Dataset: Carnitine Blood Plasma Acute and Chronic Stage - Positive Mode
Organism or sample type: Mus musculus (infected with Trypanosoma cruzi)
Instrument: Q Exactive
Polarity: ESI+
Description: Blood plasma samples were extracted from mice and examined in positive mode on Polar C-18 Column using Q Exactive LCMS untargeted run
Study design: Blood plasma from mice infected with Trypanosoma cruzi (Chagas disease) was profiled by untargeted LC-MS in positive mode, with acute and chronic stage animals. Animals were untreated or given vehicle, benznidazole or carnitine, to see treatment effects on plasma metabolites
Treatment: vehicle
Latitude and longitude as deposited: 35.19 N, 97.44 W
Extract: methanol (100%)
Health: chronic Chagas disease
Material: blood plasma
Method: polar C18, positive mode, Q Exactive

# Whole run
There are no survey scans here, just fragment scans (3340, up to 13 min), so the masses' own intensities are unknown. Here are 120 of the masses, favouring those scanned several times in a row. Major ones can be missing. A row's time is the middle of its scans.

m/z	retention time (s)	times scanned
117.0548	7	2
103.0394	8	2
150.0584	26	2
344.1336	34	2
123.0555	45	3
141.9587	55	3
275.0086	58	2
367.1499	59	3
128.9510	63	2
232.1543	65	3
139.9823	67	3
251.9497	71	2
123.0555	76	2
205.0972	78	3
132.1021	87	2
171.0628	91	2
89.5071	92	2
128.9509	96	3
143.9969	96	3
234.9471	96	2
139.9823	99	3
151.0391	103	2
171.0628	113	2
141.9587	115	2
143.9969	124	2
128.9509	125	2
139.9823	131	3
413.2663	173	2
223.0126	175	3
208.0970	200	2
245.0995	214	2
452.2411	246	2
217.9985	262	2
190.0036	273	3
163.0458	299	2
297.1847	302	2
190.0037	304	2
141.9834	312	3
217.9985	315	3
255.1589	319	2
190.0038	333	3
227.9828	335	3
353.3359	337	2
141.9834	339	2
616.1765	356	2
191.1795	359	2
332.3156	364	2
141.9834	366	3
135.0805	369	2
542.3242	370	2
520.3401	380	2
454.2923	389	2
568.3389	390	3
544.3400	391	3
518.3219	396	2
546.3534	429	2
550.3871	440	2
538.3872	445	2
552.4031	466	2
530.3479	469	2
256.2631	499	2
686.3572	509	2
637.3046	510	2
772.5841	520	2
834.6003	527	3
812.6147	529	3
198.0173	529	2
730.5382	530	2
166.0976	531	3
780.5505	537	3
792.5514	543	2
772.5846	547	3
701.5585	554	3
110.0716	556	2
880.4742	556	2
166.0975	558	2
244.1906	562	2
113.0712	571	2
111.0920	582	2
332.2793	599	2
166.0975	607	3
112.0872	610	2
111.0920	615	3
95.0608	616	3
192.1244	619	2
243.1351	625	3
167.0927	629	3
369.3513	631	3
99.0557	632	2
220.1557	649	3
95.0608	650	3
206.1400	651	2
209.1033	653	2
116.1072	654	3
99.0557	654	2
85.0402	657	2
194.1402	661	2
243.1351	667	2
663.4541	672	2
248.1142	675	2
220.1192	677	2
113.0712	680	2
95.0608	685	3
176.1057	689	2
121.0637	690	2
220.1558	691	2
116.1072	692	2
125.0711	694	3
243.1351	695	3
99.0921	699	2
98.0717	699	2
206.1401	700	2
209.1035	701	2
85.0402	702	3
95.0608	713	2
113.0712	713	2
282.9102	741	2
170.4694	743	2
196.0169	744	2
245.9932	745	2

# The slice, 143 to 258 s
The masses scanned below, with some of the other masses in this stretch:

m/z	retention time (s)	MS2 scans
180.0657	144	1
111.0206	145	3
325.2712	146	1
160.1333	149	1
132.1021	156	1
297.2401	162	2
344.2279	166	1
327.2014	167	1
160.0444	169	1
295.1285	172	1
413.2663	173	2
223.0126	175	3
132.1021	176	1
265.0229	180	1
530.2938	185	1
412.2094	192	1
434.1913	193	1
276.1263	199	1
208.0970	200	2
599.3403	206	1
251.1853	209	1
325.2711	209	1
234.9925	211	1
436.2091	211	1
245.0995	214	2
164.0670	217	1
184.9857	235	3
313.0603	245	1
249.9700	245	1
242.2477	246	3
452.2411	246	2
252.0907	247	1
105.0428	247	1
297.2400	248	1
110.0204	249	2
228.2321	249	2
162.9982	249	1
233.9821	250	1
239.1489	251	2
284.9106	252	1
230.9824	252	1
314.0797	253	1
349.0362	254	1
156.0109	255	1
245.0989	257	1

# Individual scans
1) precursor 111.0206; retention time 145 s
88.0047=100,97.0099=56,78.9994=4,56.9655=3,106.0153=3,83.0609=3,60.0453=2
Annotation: Tentative composition C4H8KO+. Another ion of the same compound would help confirm this. Some main peaks are unassigned, so the spectrum may be mixed.

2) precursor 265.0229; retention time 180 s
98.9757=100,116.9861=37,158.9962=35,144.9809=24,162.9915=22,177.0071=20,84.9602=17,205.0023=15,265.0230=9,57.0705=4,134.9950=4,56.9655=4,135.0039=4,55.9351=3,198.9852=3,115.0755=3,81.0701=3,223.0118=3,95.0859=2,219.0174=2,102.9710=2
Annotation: Likely calcium adduct ion: CaC7H13O8+. Estimated probability 0.92.

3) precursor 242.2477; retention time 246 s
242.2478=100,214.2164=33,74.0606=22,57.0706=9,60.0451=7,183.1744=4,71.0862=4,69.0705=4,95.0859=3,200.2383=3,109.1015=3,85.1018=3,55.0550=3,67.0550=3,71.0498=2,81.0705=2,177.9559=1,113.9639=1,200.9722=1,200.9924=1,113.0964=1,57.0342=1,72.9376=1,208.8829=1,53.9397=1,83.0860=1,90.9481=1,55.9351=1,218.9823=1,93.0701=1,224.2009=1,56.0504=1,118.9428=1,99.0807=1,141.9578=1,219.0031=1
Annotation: C15H32NO+; most likely C15H31NO as [M+H]+. No structure assigned. Estimated probability 0.89.
Fragment ions:
- m/z 55.0550 C4H7+ (C11H25NO lost)
- m/z 57.0706 C4H9+ (C11H23NO lost)
- m/z 60.0451 C2H6NO+ (C13H26 lost)
- m/z 67.0550 C5H7+
- m/z 69.0705 C5H9+ (C10H23NO lost)
- m/z 71.0498 C4H7O+ (C11H25N lost)
- m/z 71.0862 C5H11+ (C10H21NO lost)
- m/z 74.0606 C3H8NO+ (C12H24 lost)
- m/z 81.0705 C6H9+
- m/z 85.1018 C6H13+ (C9H19NO lost)
- m/z 95.0859 C7H11+
- m/z 109.1015 C8H13+
- m/z 183.1744 C12H23O+ (C3H9N lost)
- m/z 200.2383 C13H30N+ (C2H2O lost)
- m/z 214.2164 C13H28NO+ (C2H4 lost)
- m/z 242.2478 C15H32NO+ precursor

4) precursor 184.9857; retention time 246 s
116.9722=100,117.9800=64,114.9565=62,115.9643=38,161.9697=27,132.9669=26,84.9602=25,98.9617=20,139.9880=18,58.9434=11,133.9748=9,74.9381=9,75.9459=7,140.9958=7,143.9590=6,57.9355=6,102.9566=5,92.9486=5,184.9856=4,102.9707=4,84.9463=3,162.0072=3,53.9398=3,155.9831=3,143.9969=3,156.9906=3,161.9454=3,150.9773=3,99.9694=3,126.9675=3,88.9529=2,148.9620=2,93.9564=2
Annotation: Likely inorganic or metal-containing ion. Estimated probability 0.80.

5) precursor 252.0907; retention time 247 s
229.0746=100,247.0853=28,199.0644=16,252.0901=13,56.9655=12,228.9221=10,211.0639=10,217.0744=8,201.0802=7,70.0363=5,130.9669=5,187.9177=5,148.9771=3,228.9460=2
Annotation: Likely metal adduct ion. Estimated probability 0.76.

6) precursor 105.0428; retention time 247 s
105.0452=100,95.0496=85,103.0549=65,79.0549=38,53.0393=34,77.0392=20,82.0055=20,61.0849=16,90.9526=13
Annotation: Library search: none. Formula: undetermined. By mass alone: 53.0393 C4H5+.

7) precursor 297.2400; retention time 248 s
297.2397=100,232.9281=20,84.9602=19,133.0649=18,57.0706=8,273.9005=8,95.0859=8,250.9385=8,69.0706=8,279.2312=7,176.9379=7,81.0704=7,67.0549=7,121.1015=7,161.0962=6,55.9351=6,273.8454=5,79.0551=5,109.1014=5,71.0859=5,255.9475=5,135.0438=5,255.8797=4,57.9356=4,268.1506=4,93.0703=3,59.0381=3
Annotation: Likely inorganic or metal-containing ion. This scan alone may not settle the call. Estimated probability 0.78.

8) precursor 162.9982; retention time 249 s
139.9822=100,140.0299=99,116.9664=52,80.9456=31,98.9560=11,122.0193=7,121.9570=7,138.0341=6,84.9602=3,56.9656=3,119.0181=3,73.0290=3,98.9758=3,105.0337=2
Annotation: Likely inorganic or metal-containing ion. This scan alone may not settle the call. Estimated probability 0.78.

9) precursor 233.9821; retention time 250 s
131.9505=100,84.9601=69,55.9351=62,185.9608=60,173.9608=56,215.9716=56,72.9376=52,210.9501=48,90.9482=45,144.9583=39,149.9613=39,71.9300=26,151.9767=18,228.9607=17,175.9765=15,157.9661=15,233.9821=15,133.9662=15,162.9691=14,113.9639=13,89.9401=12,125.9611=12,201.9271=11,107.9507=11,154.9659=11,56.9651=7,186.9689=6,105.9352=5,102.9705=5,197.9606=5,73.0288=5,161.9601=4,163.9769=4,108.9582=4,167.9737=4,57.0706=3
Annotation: Likely inorganic or metal-containing ion. Estimated probability 0.80.

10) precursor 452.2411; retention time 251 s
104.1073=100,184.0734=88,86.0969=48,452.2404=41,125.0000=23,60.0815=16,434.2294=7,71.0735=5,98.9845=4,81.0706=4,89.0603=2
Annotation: C20H39NO8P+; most likely C20H38NO8P as [M+H]+. No structure assigned. Estimated probability 0.85. Likely class: Glycerophospholipids.
Fragment ions:
- m/z 60.0815 C3H10N+
- m/z 86.0969 C5H12N+
- m/z 104.1073 C5H14NO+
- m/z 125.0000 C2H6O4P+
- m/z 184.0734 C5H15NO4P+
- m/z 434.2294 C20H37NO7P+ (H2O lost)
- m/z 452.2404 C20H39NO8P+ precursor

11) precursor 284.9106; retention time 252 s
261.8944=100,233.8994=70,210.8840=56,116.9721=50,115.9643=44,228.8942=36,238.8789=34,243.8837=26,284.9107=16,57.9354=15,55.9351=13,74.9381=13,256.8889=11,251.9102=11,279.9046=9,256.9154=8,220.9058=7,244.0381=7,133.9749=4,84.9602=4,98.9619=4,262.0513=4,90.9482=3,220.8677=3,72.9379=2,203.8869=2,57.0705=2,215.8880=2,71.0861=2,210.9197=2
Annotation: Likely inorganic or metal-containing ion. Estimated probability 0.80.

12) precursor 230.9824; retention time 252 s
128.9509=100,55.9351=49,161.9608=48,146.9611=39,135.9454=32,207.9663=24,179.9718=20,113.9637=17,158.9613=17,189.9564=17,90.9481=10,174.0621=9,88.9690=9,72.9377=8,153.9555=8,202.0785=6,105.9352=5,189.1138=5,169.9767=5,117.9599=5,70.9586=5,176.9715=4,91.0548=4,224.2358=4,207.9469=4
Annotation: Likely inorganic or metal-containing ion. Estimated probability 0.80.

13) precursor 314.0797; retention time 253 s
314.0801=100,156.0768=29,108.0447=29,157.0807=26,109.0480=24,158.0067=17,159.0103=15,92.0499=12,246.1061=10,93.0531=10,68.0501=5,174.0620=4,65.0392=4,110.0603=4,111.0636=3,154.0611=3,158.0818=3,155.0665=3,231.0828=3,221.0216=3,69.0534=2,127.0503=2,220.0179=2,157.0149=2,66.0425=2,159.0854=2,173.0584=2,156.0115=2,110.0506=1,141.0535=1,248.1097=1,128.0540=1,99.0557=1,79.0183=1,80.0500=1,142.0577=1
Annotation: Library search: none. Formula: undetermined. By mass alone: 156.0768 C6H10N3O2+, 154.0611 C6H8N3O2+, 127.0503 C5H7N2O2+, 110.0603 C6H8NO+, 108.0447 C6H6NO+, 92.0499 C6H6N+, 68.0501 C4H6N+, 65.0392 C5H5+.

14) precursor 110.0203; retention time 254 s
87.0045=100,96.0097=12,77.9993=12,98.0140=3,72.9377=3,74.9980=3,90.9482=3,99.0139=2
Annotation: Likely inorganic or metal-containing ion. This scan alone may not settle the call. Estimated probability 0.90.

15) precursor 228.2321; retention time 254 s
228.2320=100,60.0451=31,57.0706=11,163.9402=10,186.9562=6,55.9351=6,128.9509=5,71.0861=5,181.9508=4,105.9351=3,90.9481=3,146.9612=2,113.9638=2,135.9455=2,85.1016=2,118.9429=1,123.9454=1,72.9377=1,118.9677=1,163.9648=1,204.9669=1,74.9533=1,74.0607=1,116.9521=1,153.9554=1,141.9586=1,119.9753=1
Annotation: Tentatively N-dodecylacetamide, CCCCCCCCCCCCNC(C)=O or a related isomer (C14H29NO, [M+H]+). Estimated probability 0.54.
Fragment ions:
- m/z 57.0706 C4H9+ (C10H21NO lost)
- m/z 60.0451 C2H6NO+ (C12H24 lost)
- m/z 71.0861 C5H11+ (C9H19NO lost)
- m/z 85.1016 C6H13+ (C8H17NO lost)
- m/z 228.2320 C14H30NO+ precursor

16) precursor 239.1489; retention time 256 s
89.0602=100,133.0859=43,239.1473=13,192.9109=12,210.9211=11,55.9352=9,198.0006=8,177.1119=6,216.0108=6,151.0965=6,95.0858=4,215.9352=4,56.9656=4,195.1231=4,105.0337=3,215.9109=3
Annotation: [M+H]+ of C10H22O6, probably pentaethylene glycol, OCCOCCOCCOCCOCCO. Estimated probability 0.88.
Fragment ions:
- m/z 89.0602 C4H9O2+ (C6H14O4 lost)
- m/z 95.0858 C7H11+
- m/z 133.0859 C6H13O3+ (C4H10O3 lost)
- m/z 151.0965 C6H15O4+ (C4H8O2 lost)
- m/z 177.1119 C8H17O4+ (C2H6O2 lost)
- m/z 239.1473 C10H23O6+ precursor
Ranked candidates for C10H22O6 [M+H]+:
- pentaethylene glycol, OCCOCCOCCOCCOCCO 0.88
- other 0.12

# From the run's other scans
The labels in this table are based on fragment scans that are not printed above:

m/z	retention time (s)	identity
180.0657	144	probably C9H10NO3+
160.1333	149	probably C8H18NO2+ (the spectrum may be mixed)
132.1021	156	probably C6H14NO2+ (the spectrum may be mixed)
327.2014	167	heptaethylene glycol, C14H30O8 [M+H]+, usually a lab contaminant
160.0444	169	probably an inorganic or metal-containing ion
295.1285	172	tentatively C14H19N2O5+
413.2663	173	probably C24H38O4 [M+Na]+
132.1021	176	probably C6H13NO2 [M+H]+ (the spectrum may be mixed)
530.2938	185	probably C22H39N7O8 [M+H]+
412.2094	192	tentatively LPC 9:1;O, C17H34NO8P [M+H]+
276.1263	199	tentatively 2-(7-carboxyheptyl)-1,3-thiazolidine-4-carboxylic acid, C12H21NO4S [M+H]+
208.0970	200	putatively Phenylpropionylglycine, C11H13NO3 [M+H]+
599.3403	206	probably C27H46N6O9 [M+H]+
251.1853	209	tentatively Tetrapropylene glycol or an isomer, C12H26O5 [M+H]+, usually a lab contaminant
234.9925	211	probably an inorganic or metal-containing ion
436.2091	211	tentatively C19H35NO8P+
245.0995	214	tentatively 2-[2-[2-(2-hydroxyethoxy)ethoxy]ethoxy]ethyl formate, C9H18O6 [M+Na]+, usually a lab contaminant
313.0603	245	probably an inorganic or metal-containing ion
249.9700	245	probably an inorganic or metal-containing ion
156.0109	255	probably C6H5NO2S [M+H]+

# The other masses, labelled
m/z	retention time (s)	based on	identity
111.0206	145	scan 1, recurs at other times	tentatively C4H8KO+ (the spectrum may be mixed) (perhaps background, or a peak's tail)
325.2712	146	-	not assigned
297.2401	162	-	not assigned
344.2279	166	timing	probably [M+NH4]+ of the molecule that gives 327.2014 (heptaethylene glycol), usually a lab contaminant
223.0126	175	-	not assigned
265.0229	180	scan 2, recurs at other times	probably a calcium adduct ion (perhaps background, or a peak's tail)
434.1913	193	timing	probably [M+Na]+ of the molecule that gives 412.2094 (tentatively LPC 9:1;O)
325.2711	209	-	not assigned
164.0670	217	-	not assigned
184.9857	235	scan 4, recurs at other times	probably an inorganic or metal-containing ion (perhaps background, or a peak's tail)
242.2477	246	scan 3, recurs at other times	probably C15H31NO [M+H]+ (perhaps background, or a peak's tail)
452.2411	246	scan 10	probably C20H38NO8P [M+H]+
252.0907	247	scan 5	probably a metal adduct ion
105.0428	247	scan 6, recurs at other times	not assigned (perhaps background, or a peak's tail)
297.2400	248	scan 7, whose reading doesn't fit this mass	not assigned
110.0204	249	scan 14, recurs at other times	probably an inorganic or metal-containing ion (perhaps background, or a peak's tail)
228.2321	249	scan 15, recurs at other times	tentatively N-dodecylacetamide or an isomer, C14H29NO [M+H]+, usually a lab contaminant (perhaps background, or a peak's tail)
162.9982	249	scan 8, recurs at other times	probably an inorganic or metal-containing ion (perhaps background, or a peak's tail)
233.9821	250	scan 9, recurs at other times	probably an inorganic or metal-containing ion (perhaps background, or a peak's tail)
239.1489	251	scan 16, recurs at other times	likely pentaethylene glycol, C10H22O6 [M+H]+, usually a lab contaminant (perhaps background, or a peak's tail)
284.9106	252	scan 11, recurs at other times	probably an inorganic or metal-containing ion (perhaps background, or a peak's tail)
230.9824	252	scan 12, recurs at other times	probably an inorganic or metal-containing ion (perhaps background, or a peak's tail)
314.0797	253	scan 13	not assigned
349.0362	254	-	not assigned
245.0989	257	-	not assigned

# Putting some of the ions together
- At 167 s, 2 masses probably come from one molecule, heptaethylene glycol (C14H30O8), usually a lab contaminant: 327.2014 [M+H]+ and 344.2279 [M+NH4]+.
- At 192 s, 2 masses probably come from one molecule, tentatively LPC 9:1;O (C17H34NO8P): 412.2094 [M+H]+ and 434.1913 [M+Na]+.